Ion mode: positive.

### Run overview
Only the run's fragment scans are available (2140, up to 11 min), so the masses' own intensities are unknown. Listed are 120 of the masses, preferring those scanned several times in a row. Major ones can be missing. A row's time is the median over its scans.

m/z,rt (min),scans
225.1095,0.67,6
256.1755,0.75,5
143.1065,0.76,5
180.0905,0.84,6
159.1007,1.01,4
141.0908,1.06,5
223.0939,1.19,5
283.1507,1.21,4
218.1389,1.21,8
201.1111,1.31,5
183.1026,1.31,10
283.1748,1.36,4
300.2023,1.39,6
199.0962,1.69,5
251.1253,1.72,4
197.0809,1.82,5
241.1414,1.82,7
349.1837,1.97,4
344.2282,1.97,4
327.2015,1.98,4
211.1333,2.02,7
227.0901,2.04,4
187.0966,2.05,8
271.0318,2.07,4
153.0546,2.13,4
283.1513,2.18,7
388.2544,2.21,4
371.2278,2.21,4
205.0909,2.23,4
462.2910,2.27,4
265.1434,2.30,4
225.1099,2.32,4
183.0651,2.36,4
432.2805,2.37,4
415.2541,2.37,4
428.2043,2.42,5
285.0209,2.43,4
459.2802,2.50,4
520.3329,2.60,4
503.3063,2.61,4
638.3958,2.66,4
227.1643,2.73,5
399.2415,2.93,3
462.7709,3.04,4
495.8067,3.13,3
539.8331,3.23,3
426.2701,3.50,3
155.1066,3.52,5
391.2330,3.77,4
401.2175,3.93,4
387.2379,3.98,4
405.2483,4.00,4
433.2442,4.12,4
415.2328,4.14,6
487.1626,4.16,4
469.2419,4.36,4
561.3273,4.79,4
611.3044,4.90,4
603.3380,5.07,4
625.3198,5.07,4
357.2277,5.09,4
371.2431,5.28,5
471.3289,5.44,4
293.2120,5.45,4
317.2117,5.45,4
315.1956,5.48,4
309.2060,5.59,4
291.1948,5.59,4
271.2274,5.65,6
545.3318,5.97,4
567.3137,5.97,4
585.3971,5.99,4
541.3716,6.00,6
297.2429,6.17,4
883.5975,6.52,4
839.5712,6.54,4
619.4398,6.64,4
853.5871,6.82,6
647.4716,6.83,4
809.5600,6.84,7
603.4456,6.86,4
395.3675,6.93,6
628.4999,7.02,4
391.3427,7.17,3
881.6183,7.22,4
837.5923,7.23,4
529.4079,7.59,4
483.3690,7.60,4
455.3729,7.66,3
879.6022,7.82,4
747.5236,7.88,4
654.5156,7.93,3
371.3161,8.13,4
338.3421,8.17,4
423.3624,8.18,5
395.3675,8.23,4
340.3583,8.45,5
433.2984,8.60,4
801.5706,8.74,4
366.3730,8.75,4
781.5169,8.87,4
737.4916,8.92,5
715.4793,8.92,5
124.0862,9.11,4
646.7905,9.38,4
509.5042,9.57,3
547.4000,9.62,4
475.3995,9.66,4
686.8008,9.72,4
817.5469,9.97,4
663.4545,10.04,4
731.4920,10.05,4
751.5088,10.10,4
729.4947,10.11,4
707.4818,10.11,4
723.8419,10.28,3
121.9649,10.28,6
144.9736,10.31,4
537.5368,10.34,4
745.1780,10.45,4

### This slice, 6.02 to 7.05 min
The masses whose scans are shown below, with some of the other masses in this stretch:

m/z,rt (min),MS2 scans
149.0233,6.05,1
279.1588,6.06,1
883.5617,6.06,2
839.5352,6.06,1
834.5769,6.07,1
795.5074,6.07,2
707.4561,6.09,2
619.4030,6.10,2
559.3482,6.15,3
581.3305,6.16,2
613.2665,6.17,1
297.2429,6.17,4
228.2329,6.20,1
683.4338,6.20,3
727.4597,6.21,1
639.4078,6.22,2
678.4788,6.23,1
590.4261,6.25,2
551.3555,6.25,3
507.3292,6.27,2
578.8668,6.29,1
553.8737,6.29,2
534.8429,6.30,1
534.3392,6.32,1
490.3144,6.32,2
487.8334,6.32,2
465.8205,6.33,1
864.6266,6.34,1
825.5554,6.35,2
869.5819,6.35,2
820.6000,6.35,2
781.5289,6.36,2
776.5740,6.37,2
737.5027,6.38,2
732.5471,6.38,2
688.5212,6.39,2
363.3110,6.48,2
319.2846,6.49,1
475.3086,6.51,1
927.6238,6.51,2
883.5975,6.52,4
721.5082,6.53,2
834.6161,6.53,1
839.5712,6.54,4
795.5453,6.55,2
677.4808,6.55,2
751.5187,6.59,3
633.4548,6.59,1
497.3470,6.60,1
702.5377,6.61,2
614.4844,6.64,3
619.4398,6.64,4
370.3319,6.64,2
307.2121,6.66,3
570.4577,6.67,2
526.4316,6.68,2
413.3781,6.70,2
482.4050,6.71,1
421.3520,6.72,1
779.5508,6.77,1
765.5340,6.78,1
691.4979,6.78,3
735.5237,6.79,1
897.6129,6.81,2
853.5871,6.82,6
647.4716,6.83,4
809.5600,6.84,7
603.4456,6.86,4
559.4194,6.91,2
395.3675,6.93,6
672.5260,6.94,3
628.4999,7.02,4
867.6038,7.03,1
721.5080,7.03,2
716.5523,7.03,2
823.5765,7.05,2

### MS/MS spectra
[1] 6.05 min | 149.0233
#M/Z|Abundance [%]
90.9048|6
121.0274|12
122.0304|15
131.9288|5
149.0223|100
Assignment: Best ion formula, uncertain: C8H5O3+.

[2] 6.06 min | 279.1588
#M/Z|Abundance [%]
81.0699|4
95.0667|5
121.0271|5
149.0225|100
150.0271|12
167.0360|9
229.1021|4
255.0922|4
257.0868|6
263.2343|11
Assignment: Likely formula C16H22O4 ([M+H]+, ion C16H23O4+).
Fragment ions:
- 149.0225 = C8H5O3+ (C8H18O lost)
Candidates for C16H22O4 [M+H]+, with the chance of each:
- Diisobutyl phthalate, CC(C)COC(=O)c1ccccc1C(=O)OCC(C)C, p=7%
- Dibutyl phthalate, CCCCOC(=O)c1ccccc1C(=O)OCCCC, p=5%
- other, p=88%

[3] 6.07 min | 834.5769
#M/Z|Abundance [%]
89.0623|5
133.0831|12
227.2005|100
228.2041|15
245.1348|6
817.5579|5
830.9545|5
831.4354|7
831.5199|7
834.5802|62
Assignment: [M+NH4]+ of C40H80O16; probably CCCCCCCCCCCC(=O)OCCOCCOCCOCCOCCOCCOCCOCCOCCOCCOCCOCCOCCOCCO or a near isomer. A better scan would help confirm this.
Fragment ions:
- 227.2005 = C14H27O2+
- 834.5802 = precursor

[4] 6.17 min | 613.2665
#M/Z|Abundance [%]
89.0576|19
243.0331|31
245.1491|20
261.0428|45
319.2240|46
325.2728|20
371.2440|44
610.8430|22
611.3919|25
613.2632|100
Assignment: No annotation.

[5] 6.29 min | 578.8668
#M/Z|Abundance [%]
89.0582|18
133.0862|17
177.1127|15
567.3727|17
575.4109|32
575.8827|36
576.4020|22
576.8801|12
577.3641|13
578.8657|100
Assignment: By mass alone: 133.0862 C6H13O3+.

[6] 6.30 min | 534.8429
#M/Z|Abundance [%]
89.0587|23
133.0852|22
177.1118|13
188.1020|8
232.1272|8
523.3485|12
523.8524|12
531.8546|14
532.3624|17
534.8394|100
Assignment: Unassigned.

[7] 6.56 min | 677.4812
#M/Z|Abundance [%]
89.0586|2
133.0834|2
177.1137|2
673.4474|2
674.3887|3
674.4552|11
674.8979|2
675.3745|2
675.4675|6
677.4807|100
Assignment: Best ion formula, uncertain: C34H70NaO11+. This ion alone may not settle the call.

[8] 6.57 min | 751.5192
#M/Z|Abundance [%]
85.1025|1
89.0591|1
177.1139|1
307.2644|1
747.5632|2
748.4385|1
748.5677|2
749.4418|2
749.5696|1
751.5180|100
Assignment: Best ion formula, uncertain: C37H76NaO13+. This ion alone may not settle the call.

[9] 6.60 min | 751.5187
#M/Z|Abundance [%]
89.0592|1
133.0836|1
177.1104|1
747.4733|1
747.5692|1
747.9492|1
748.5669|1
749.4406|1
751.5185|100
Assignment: Ion formula C37H76NaO13+; adduct and structure open. This ion alone may not settle the call.

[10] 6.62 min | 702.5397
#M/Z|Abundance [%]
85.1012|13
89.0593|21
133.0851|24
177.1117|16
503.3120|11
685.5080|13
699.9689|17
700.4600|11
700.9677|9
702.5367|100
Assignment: Best ion formula, uncertain: C35H76NO12+. A better scan would help confirm this.

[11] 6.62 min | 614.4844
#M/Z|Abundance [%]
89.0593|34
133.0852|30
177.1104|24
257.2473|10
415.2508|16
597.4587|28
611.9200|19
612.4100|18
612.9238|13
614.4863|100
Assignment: Precursor loses NH3 to 597.4587. By mass alone: 89.0593 C4H9O2+.

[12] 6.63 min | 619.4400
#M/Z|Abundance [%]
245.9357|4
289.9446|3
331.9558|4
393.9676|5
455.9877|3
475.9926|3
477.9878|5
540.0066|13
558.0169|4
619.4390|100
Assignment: Ion formula C31H64NaO10+; adduct and structure open. This ion alone may not settle the call.

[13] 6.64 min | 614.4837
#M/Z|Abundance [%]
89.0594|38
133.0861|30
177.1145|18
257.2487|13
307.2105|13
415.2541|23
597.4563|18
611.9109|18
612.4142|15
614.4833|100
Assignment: Ion formula C31H68NO10+; adduct and structure open.
Fragment ions:
- 89.0594 = C4H9O2+
- 133.0861 = C6H13O3+
- 177.1145 = C11H15NO+•
- 307.2105 = C15H31O6+
- 415.2541 = C18H39O10+ (C13H29N lost)
- 597.4563 = C31H65O10+ (NH3 lost)
- 614.4833 = precursor

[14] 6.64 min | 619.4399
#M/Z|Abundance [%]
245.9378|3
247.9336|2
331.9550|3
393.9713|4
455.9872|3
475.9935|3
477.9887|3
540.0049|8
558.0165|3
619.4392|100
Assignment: Ion formula C31H64NaO10+; adduct and structure open. This ion alone may not settle the call.

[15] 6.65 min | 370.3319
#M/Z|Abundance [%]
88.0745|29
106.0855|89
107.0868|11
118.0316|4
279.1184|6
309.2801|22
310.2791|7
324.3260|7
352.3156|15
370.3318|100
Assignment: Ion formula C22H44NO3+; adduct and structure open. A better scan would help confirm this.
Fragment ions:
- 106.0855 = C4H12NO2+
- 324.3260 = C21H42NO+ (CH2O2 lost)
- 370.3318 = precursor

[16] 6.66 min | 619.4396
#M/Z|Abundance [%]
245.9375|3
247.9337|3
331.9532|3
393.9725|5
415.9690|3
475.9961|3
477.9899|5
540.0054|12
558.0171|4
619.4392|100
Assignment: Ion formula C31H64NaO10+; adduct and structure open. This ion alone may not settle the call.

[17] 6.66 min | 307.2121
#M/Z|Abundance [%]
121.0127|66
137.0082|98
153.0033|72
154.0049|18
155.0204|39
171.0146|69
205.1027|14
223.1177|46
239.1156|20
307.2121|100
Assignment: Best ion formula, uncertain: C15H31O6+. A better scan would help confirm this.

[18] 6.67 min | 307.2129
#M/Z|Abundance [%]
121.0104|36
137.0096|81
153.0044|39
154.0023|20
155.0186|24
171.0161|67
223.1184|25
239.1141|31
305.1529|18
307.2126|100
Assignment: Best ion formula, uncertain: C15H31O6+. A better scan would help confirm this. Some main peaks are unassigned, so the spectrum may be mixed.

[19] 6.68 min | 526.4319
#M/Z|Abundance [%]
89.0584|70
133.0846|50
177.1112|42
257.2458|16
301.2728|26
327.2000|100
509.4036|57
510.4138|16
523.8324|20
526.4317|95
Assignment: Best ion formula, uncertain: C27H60NO8+.
Fragment ions:
- 257.2458 = C16H33O2+
- 327.2000 = C14H31O8+ (C13H29N lost)
- 509.4036 = C27H57O8+ (NH3 lost)
- 526.4317 = precursor
Candidates for C27H56O8 [M+NH4]+, with the chance of each:
- CCCCCCCCCCCCCOCCOCCOCCOCCOCCOCCOCCO, p=12%
- other, p=88%

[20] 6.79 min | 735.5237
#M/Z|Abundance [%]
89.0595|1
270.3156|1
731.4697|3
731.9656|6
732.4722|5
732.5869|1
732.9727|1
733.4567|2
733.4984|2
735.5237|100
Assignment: Best ion formula, uncertain: C37H76NaO12+. This ion alone may not settle the call.

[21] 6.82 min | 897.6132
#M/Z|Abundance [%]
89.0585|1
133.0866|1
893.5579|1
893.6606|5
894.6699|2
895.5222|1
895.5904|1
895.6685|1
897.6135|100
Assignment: Best ion formula, uncertain: C44H90NaO16+. This ion alone may not settle the call.

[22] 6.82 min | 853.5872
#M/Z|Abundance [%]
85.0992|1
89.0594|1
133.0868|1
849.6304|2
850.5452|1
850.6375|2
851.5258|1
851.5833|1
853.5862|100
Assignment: Best ion formula, uncertain: C42H86NaO15+. This ion alone may not settle the call.

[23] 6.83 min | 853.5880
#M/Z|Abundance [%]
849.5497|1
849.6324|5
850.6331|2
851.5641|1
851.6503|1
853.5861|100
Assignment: Best ion formula, uncertain: C42H86NaO15+. This ion alone may not settle the call.

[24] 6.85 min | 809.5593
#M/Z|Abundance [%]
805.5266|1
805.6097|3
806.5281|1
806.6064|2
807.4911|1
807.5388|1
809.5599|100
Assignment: Best ion formula, uncertain: C43H83KN2O7P+. This ion alone may not settle the call.

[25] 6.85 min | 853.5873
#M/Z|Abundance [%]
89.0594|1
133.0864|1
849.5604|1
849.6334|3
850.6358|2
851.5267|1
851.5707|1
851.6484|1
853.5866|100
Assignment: Best ion formula, uncertain: C42H86NaO15+. This ion alone may not settle the call.

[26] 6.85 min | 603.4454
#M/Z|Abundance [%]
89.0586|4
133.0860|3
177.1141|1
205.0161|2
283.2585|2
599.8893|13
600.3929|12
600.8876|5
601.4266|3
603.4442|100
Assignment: By mass alone: 133.0860 C6H13O3+.

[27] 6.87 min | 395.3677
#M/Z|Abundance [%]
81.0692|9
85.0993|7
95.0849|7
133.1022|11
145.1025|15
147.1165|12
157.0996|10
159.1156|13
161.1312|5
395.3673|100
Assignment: Ion formula C29H47+; adduct and structure open. A better scan would help confirm this.
Fragment ions:
- 81.0692 = C6H9+
- 95.0849 = C7H11+
- 147.1165 = C11H15+
- 159.1156 = C12H15+
- 161.1312 = C12H17+
- 395.3673 = precursor

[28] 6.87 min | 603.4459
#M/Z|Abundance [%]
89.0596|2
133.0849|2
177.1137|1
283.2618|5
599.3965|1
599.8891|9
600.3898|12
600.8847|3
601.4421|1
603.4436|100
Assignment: By mass alone: 89.0596 C4H9O2+.

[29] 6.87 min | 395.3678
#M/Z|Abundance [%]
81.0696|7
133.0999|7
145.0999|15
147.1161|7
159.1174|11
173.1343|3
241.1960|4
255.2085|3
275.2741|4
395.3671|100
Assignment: Ion formula C29H47+; adduct and structure open. A better scan would help confirm this.
Fragment ions:
- 81.0696 = C6H9+
- 147.1161 = C11H15+
- 159.1174 = C12H15+
- 395.3671 = precursor

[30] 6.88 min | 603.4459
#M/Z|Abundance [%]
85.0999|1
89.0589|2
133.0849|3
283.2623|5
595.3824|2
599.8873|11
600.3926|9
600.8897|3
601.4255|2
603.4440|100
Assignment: By mass alone: 89.0589 C4H9O2+.

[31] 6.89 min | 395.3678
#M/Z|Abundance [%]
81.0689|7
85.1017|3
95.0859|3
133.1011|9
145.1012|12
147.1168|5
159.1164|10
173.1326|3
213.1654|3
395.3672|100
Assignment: Best ion formula, uncertain: C29H47+.
Fragment ions:
- 81.0689 = C6H9+
- 85.1017 = C6H13+
- 95.0859 = C7H11+
- 133.1011 = C10H13+
- 145.1012 = C11H13+
- 147.1168 = C11H15+
- 159.1164 = C12H15+
- 173.1326 = C13H17+
- 395.3672 = precursor
Candidates, with the chance of each:
- Ikshusterol, CCC(CCC(C)C1CCC2C3C(O)C=C4CC(O)CCC4(C)C3CCC12C)C(C)C as [M+H-2H2O]+, p=19%
- Stigmast-4-ene-3,6-diol, CCC(CCC(C)C1CCC2C3CC(O)C4=CC(O)CCC4(C)C3CCC12C)C(C)C as [M+H-2H2O]+, p=4%
- CCC(CCC(C)C1CCC2C3C=CC4=CC=CCC4(C)C3CCC12C)C(C)C as [M+H]+, p=4%
- other, p=73%

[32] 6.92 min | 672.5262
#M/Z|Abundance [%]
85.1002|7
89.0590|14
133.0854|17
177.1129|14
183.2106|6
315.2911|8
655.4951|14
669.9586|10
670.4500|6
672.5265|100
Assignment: Best ion formula, uncertain: C34H74NO11+.

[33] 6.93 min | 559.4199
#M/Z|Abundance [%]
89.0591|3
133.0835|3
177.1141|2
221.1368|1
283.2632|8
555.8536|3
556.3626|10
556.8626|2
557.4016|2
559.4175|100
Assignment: By mass alone: 89.0591 C4H9O2+.

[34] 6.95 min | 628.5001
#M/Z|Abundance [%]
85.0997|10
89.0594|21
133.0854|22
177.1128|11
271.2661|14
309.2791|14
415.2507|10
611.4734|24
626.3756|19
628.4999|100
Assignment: Ion formula C32H70NO10+; adduct and structure open.

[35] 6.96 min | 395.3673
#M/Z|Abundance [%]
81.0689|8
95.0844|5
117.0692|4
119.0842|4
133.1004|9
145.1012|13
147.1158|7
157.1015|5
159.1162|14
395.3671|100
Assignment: Best ion formula, uncertain: C29H47+.
Fragment ions:
- 81.0689 = C6H9+
- 95.0844 = C7H11+
- 117.0692 = C9H9+
- 133.1004 = C10H13+
- 145.1012 = C11H13+
- 147.1158 = C11H15+
- 157.1015 = C12H13+
- 159.1162 = C12H15+
- 395.3671 = precursor
Candidates, with the chance of each:
- Ikshusterol, CCC(CCC(C)C1CCC2C3C(O)C=C4CC(O)CCC4(C)C3CCC12C)C(C)C as [M+H-2H2O]+, p=19%
- Stigmast-4-ene-3,6-diol, CCC(CCC(C)C1CCC2C3CC(O)C4=CC(O)CCC4(C)C3CCC12C)C(C)C as [M+H-2H2O]+, p=4%
- CCC(CCC(C)C1CCC2C3C=CC4=CC=CCC4(C)C3CCC12C)C(C)C as [M+H]+, p=4%
- other, p=73%

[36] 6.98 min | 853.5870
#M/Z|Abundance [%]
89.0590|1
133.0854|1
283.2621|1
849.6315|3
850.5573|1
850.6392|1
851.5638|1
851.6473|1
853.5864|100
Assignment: Best ion formula, uncertain: C42H86NaO15+. This ion alone may not settle the call.

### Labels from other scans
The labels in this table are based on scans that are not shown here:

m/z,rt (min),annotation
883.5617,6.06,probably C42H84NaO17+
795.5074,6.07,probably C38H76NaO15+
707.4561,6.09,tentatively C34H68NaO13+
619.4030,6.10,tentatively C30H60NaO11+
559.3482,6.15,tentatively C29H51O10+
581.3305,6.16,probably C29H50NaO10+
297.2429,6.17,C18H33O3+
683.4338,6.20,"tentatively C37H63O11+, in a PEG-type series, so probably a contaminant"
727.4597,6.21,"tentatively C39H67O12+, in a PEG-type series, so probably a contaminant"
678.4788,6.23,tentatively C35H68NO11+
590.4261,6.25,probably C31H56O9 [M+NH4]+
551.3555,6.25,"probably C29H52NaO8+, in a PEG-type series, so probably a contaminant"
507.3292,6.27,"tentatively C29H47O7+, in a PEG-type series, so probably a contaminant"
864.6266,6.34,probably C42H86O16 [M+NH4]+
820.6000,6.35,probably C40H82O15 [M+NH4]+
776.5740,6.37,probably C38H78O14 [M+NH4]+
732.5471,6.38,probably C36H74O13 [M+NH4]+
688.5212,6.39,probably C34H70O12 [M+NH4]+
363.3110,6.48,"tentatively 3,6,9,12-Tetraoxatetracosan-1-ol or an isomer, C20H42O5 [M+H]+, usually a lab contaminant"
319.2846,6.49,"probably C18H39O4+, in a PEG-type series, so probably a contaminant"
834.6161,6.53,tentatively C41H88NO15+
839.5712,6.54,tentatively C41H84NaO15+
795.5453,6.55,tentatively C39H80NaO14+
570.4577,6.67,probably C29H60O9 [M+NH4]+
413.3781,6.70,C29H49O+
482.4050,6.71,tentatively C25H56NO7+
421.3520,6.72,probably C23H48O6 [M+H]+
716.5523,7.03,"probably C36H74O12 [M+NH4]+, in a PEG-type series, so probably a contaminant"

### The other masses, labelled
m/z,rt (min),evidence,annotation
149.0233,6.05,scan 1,tentatively C8H5O3+
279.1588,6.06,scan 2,probably C16H22O4 [M+H]+
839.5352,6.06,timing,"probably [M+Na]+ of the molecule that gives 834.5769 (C40H80O16), usually a lab contaminant"
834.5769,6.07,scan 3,"likely CCCCCCCCCCCC(=O)OCCOCCOCCOCCOCCOCCOCCOCCOCCOCCOCCOCCOCCOCCO or an isomer, C40H80O16 [M+NH4]+, usually a lab contaminant"
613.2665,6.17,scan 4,unknown
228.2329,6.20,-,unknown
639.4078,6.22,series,"likely an ethoxylated polymer, one of a series with steps of C2H4O"
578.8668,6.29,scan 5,unknown
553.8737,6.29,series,"likely an ethoxylated polymer, one of a series with steps of C2H4O"
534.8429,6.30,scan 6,unknown
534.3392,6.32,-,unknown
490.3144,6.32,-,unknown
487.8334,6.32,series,"likely an ethoxylated polymer, one of a series with steps of C2H4O"
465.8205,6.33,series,"likely an ethoxylated polymer, one of a series with steps of C2H4O"
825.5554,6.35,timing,probably [M+Na]+ of the molecule that gives 820.6000 (C40H82O15)
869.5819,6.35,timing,probably [M+Na]+ of the molecule that gives 864.6266 (C42H86O16)
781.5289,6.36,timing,probably [M+Na]+ of the molecule that gives 776.5740 (C38H78O14)
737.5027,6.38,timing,probably [M+Na]+ of the molecule that gives 732.5471 (C36H74O13)
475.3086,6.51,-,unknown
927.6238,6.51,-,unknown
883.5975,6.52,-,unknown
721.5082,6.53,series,"likely an ethoxylated polymer, one of a series with steps of C2H4O"
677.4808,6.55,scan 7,"tentatively C34H70NaO11+, in a PEG-type series, so probably a contaminant"
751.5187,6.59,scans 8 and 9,tentatively C37H76NaO13+
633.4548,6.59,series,"likely an ethoxylated polymer, one of a series with steps of C2H4O"
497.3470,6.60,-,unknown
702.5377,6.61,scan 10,tentatively C35H76NO12+
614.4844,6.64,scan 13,C31H68NO10+
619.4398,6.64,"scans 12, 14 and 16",probably C31H64NaO10+
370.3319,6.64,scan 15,probably C22H44NO3+
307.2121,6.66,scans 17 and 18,tentatively C15H31O6+
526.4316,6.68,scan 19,tentatively C27H60NO8+
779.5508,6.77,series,"likely an ethoxylated polymer, one of a series with steps of C2H4O"
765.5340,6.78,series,"likely an ethoxylated polymer, one of a series with steps of C2H4O"
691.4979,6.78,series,"likely an ethoxylated polymer, one of a series with steps of C2H4O"
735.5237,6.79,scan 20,"tentatively C37H76NaO12+, in a PEG-type series, so probably a contaminant"
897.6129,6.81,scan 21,"tentatively C44H90NaO16+, in a PEG-type series, so probably a contaminant"
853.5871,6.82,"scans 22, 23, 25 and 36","tentatively C42H86NaO15+, in a PEG-type series, so probably a contaminant"
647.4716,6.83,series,"likely an ethoxylated polymer, one of a series with steps of C2H4O"
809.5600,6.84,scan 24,tentatively C43H83KN2O7P+
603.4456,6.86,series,"likely an ethoxylated polymer, one of a series with steps of C2H4O"
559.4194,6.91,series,"likely an ethoxylated polymer, one of a series with steps of C2H4O"
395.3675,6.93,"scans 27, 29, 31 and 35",probably C29H47+
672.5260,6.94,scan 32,"tentatively C34H74NO11+, in a PEG-type series, so probably a contaminant"
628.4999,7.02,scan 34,"probably C32H70NO10+, in a PEG-type series, so probably a contaminant"
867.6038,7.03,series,"likely an ethoxylated polymer, one of a series with steps of C2H4O"
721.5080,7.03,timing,"probably [M+Na]+ of the molecule that gives 716.5523 (C36H74O12), in a PEG-type series, so probably a contaminant"
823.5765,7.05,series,"likely an ethoxylated polymer, one of a series with steps of C2H4O"

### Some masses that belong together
- At 6.07 min, 2 masses probably come from one molecule, likely CCCCCCCCCCCC(=O)OCCOCCOCCOCCOCCOCCOCCOCCOCCOCCOCCOCCOCCOCCO or an isomer (C40H80O16), usually a lab contaminant: 834.5769 [M+NH4]+ and 839.5352 [M+Na]+.
- At 6.34 min, 2 masses probably come from one molecule, C42H86O16: 864.6266 [M+NH4]+ and 869.5819 [M+Na]+.
- At 6.35 min, 2 masses probably come from one molecule, C40H82O15: 820.6000 [M+NH4]+ and 825.5554 [M+Na]+.
- At 6.37 min, 2 masses probably come from one molecule, C38H78O14: 776.5740 [M+NH4]+ and 781.5289 [M+Na]+.
- At 6.38 min, 2 masses probably come from one molecule, C36H74O13: 732.5471 [M+NH4]+ and 737.5027 [M+Na]+.
- At 7.03 min, 2 masses probably come from one molecule, C36H74O12, in a PEG-type series, so probably a contaminant: 716.5523 [M+NH4]+ and 721.5080 [M+Na]+.